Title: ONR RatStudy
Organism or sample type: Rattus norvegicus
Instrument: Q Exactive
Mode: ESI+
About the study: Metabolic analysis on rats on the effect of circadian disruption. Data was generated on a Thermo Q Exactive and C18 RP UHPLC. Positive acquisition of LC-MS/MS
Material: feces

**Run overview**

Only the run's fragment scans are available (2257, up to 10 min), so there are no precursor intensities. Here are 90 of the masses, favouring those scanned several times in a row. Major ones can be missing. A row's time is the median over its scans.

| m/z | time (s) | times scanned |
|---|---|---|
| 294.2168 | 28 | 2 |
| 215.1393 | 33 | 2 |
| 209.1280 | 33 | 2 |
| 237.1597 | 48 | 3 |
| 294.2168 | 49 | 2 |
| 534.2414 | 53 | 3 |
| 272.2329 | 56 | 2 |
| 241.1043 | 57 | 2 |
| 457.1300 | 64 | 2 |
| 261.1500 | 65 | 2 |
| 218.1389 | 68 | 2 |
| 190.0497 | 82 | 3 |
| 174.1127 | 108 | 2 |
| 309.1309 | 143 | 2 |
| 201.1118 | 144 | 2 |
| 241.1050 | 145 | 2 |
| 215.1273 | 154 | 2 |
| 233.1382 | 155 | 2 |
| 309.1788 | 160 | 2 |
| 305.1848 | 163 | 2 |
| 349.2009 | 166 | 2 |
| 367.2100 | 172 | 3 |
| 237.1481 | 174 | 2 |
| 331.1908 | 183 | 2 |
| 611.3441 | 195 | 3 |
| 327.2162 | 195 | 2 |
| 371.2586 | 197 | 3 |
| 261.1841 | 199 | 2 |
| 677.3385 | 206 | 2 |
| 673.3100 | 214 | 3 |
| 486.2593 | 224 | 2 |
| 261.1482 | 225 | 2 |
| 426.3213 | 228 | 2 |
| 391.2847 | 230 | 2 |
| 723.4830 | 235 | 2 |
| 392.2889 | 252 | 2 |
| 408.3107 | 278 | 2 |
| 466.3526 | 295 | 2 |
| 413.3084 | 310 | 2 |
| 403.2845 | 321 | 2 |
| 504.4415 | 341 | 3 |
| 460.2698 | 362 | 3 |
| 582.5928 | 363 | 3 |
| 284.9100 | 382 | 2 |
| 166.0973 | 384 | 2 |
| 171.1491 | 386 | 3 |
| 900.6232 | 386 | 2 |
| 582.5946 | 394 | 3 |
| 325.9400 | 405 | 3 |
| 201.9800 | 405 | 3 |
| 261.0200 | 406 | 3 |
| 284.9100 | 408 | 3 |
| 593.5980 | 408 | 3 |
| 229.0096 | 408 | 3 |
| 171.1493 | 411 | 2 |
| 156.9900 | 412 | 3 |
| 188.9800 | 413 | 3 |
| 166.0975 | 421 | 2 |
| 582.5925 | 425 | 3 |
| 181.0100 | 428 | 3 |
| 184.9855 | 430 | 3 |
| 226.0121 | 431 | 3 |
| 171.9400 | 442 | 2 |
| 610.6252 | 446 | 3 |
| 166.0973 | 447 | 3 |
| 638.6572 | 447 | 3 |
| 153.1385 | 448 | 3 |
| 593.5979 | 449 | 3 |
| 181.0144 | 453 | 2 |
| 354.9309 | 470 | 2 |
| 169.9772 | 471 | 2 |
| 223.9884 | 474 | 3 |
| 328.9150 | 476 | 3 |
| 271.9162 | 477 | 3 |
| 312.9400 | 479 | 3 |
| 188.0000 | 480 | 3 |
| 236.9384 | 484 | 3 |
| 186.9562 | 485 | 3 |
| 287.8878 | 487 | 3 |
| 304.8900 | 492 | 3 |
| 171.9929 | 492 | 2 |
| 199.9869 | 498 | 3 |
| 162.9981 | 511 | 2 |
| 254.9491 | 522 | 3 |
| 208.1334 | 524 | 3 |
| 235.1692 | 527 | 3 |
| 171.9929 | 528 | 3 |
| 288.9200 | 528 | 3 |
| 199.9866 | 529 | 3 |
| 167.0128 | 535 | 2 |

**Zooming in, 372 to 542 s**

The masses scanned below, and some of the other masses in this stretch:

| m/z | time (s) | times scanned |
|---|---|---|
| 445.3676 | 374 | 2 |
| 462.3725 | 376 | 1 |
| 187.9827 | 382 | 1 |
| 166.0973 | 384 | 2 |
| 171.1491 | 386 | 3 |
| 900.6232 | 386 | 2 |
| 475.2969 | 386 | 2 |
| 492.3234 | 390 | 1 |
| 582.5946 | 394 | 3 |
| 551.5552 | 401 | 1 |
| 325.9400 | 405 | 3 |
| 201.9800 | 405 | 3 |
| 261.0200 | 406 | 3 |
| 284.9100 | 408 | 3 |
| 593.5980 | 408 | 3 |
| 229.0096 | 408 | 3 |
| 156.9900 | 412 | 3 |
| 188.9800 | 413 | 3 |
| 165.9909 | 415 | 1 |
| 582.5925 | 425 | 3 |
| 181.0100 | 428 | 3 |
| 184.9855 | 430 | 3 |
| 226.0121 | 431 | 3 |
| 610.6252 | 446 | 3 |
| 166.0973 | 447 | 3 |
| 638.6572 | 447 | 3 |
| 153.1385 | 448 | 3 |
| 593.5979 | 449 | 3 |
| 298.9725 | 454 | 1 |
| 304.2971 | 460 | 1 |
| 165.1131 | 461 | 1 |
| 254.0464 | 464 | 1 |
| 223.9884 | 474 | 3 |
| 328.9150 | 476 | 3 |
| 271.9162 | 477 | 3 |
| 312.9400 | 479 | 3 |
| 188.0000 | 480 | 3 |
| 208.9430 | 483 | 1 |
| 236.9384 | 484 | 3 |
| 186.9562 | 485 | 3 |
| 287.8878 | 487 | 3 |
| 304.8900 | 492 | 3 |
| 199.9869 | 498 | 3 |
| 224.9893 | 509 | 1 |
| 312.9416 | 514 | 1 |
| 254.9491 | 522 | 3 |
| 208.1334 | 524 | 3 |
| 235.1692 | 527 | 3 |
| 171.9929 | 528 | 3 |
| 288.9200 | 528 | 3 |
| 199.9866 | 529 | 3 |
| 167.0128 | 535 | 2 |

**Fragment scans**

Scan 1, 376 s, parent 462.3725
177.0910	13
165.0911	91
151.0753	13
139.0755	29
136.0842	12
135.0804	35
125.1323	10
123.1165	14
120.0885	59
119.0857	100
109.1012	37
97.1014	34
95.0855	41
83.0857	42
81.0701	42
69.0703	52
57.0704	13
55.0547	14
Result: Tentative composition C32H48NO+. Another ion of the same compound would help confirm this.
Assigned peaks: 135.0804: C9H11O+; 125.1323: C9H17+; 123.1165: C9H15+; 119.0857: C9H11+; 109.1012: C8H13+; 97.1014: C7H13+; 95.0855: C7H11+; 83.0857: C6H11+; 81.0701: C6H9+; 69.0703: C5H9+; 57.0704: C4H9+; 55.0547: C4H7+

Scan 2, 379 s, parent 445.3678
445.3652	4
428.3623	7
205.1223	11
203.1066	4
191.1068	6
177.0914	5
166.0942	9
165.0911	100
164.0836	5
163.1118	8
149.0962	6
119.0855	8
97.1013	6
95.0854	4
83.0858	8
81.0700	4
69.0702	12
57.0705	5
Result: Composition C29H49O3+; not identified further.
Assigned peaks: 445.3652: C29H49O3+ (precursor); 205.1223: C13H17O2+; 203.1066: C13H15O2+; 191.1068: C12H15O2+; 177.0914: C11H13O2+; 165.0911: C10H13O2+; 163.1118: C11H15O+; 149.0962: C10H13O+; 119.0855: C9H11+; 97.1013: C7H13+; 95.0854: C7H11+; 83.0858: C6H11+; 81.0700: C6H9+; 69.0702: C5H9+; 57.0705: C4H9+

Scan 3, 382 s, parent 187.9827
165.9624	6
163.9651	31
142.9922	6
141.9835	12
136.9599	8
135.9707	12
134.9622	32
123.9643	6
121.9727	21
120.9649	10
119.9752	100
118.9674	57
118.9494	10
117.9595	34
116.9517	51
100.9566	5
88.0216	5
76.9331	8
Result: Likely inorganic or metal-containing ion.

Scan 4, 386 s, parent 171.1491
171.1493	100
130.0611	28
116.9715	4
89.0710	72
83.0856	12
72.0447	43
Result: Likely formula C9H18N2O ([M+H]+, ion C9H19N2O+).
Assigned peaks: 171.1493: C9H19N2O+ (precursor); 89.0710: C3H9N2O+ (loss of C6H10); 83.0856: C6H11+ (loss of C3H8N2O); 72.0447: C3H6NO+ (loss of C6H13N)
Chance of each structure for C9H18N2O [M+H]+: 3-Cyclohexyl-1,1-dimethylurea, CN(C)C(=O)NC1CCCCC1 0.10; something else 0.90

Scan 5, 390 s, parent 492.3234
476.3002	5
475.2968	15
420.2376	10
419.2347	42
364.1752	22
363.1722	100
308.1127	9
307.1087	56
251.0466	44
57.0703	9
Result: [M+NH4]+ of C28H43O4P; best candidate, uncertain: bis(2,4-ditert-butylphenyl) hydrogen phosphate, CC(C)(C)c1ccc(OP(=O)(O)Oc2ccc(C(C)(C)C)cc2C(C)(C)C)c(C(C)(C)C)c1.
Assigned peaks: 475.2968: C28H44O4P+ (loss of NH3); 419.2347: C24H36O4P+ (loss of C4H11N); 363.1722: C20H28O4P+; 307.1087: C16H20O4P+; 251.0466: C12H12O4P+; 57.0703: C4H9+
Chance of each structure for C28H43O4P [M+NH4]+: bis(2,4-ditert-butylphenyl) hydrogen phosphate, CC(C)(C)c1ccc(OP(=O)(O)Oc2ccc(C(C)(C)C)cc2C(C)(C)C)c(C(C)(C)C)c1 0.64; bis(2,6-ditert-butylphenyl) hydrogen phosphate, CC(C)(C)c1cccc(C(C)(C)C)c1OP(=O)(O)Oc1c(C(C)(C)C)cccc1C(C)(C)C 0.04; bis(3,5-ditert-butylphenyl) hydrogen phosphate, CC(C)(C)c1cc(OP(=O)(O)Oc2cc(C(C)(C)C)cc(C(C)(C)C)c2)cc(C(C)(C)C)c1 0.03; something else 0.29

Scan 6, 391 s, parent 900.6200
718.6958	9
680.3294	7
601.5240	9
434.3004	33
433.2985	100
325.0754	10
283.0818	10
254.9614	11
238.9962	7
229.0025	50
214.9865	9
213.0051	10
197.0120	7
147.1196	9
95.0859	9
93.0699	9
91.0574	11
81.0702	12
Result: By mass alone: 95.0859 C7H11+, 93.0699 C7H9+, 81.0702 C6H9+.

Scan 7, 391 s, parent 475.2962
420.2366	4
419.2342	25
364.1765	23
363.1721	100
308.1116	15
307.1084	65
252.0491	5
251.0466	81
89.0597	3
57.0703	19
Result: Appears at about the same time as scan 5, and together they fit one molecule, C28H43O4P, as [M+NH4]+ there and [M+H]+ here. So this ion is probably C28H44O4P+.
Assigned peaks: 419.2342: C24H36O4P+ (loss of C4H8); 363.1721: C20H28O4P+; 307.1084: C16H20O4P+; 251.0466: C12H12O4P+; 57.0703: C4H9+

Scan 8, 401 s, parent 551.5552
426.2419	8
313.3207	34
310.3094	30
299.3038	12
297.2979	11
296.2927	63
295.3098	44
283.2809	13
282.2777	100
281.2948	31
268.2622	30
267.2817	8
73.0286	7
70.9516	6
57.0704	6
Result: Tentatively N-[2-(hexadecanoylamino)ethyl]heptadecanamide, CCCCCCCCCCCCCCCCC(=O)NCCNC(=O)CCCCCCCCCCCCCCC or a related isomer (C35H70N2O2, [M+H]+).
Assigned peaks: 313.3207: C19H41N2O+; 310.3094: C20H40NO+; 299.3038: C18H39N2O+; 295.3098: C19H39N2+; 282.2777: C18H36NO+; 281.2948: C18H37N2+; 268.2622: C17H34NO+; 73.0286: C3H5O2+; 57.0704: C4H9+

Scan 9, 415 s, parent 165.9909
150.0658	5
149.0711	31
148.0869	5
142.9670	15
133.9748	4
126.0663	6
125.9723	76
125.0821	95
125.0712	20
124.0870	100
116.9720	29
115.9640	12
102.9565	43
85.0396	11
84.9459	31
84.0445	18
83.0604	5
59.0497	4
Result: Likely inorganic or metal-containing ion.

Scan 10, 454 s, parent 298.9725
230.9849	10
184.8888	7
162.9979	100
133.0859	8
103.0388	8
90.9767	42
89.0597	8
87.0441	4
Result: By mass alone: 89.0597 C4H9O2+.

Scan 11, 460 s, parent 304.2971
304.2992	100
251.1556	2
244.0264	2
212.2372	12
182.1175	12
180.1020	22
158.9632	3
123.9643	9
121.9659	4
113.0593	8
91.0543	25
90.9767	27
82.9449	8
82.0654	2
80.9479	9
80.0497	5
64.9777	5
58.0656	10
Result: Likely Benzododecinium, CCCCCCCCCCCC[N+](C)(C)Cc1ccccc1 or a close isomer (C21H38N, [M]+).

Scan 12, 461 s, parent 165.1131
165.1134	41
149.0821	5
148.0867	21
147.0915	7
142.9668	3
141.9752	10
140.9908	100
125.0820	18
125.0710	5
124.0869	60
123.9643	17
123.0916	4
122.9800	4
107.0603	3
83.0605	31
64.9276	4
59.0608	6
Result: Composition C8H13N4+; not identified further.
Assigned peaks: 165.1134: C8H13N4+ (precursor); 149.0821: C7H9N4+ (loss of CH4); 148.0867: C8H10N3+ (loss of NH3); 125.0820: C5H9N4+ (loss of C3H4); 124.0869: C6H10N3+ (loss of C2H3N); 83.0605: C4H7N2+ (loss of C4H6N2); 59.0608: C2H7N2+

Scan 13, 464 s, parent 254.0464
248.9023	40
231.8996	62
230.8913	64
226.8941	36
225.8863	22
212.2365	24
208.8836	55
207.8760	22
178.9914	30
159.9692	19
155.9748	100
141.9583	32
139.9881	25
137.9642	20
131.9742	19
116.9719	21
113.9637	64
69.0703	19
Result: Unknown.

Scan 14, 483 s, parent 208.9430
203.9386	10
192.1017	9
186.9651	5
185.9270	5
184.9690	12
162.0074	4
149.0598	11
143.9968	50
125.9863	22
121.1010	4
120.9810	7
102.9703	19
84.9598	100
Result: Likely inorganic or metal-containing ion.

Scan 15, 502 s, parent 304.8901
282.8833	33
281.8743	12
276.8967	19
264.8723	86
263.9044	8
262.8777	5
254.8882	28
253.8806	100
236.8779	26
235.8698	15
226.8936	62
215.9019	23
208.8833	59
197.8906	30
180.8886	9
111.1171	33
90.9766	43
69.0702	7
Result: Likely inorganic or metal-containing ion.

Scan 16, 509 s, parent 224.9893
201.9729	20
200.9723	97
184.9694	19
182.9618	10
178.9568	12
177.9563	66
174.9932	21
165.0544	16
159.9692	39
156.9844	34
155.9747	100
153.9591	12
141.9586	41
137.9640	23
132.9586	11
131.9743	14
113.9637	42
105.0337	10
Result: Likely inorganic or metal-containing ion.

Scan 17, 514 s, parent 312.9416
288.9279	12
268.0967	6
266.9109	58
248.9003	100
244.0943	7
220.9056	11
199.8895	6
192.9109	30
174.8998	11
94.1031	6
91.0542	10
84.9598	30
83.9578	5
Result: Likely inorganic or metal-containing ion.

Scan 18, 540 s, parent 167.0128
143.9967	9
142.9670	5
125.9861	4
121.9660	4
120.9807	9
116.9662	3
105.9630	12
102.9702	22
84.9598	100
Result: Likely inorganic or metal-containing ion.

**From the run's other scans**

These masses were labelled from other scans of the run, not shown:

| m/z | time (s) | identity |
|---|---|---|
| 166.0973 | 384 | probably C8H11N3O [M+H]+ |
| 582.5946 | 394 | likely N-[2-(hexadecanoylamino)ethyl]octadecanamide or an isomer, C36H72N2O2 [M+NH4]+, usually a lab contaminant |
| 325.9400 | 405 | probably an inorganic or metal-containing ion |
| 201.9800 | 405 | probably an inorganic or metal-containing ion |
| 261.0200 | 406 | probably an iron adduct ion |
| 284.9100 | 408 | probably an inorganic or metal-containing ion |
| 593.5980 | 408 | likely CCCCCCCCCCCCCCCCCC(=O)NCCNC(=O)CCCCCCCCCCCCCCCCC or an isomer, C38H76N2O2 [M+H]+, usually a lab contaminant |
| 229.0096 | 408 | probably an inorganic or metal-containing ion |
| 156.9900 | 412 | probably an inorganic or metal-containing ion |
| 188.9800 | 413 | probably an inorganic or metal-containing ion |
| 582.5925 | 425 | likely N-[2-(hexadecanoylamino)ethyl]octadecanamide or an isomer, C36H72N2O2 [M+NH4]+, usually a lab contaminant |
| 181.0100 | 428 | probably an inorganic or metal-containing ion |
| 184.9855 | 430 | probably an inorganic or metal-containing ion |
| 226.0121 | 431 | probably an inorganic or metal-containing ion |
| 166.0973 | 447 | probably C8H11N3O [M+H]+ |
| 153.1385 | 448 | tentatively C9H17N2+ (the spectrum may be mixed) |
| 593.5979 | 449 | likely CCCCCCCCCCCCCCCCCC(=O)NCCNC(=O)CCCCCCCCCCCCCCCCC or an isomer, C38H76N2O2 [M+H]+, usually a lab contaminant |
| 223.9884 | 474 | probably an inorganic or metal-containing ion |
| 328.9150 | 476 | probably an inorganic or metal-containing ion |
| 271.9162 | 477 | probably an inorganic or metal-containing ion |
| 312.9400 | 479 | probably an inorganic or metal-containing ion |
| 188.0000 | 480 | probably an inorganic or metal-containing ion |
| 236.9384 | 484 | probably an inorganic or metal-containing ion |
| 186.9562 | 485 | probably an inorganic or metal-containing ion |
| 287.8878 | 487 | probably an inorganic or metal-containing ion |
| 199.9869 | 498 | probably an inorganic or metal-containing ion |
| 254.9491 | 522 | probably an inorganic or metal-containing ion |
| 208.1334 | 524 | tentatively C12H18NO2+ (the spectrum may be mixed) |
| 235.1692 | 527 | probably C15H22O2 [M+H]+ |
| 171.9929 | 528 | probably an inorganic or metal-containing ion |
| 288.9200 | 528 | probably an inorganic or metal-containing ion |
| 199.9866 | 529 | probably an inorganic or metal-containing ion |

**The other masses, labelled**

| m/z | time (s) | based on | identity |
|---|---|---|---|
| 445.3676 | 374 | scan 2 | C29H49O3+ |
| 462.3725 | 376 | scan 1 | tentatively C32H48NO+ |
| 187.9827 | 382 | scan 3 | probably an inorganic or metal-containing ion |
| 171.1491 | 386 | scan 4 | probably C9H18N2O [M+H]+ |
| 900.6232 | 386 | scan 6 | no label |
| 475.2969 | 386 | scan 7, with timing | probably [M+H]+ of the molecule that gives 492.3234 (C28H43O4P), usually a lab contaminant |
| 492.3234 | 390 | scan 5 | tentatively bis(2,4-ditert-butylphenyl) hydrogen phosphate, C28H43O4P [M+NH4]+, usually a lab contaminant |
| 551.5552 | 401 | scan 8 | tentatively N-[2-(hexadecanoylamino)ethyl]heptadecanamide or an isomer, C35H70N2O2 [M+H]+, usually a lab contaminant |
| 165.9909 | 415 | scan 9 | probably an inorganic or metal-containing ion |
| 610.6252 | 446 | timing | probably [M+NH4]+ of the molecule that gives 593.5979 (C38H76N2O2), usually a lab contaminant |
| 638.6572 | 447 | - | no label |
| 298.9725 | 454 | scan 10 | no label |
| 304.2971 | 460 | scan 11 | likely Benzododecinium or an isomer, C21H38N [M]+, usually a lab contaminant |
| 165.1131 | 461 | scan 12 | C8H13N4+ |
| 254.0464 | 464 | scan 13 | no label |
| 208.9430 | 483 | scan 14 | probably an inorganic or metal-containing ion |
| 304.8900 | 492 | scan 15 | probably an inorganic or metal-containing ion |
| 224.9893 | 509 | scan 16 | probably an inorganic or metal-containing ion |
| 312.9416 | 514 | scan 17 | probably an inorganic or metal-containing ion |
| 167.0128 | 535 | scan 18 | probably an inorganic or metal-containing ion |

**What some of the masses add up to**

- At 390 s, 2 masses probably come from one molecule, tentatively bis(2,4-ditert-butylphenyl) hydrogen phosphate (C28H43O4P), usually a lab contaminant: 492.3234 [M+NH4]+ and 475.2969 [M+H]+.
- At 449 s, 2 masses probably come from one molecule, likely CCCCCCCCCCCCCCCCCC(=O)NCCNC(=O)CCCCCCCCCCCCCCCCC or an isomer (C38H76N2O2), usually a lab contaminant: 593.5979 [M+H]+ and 610.6252 [M+NH4]+.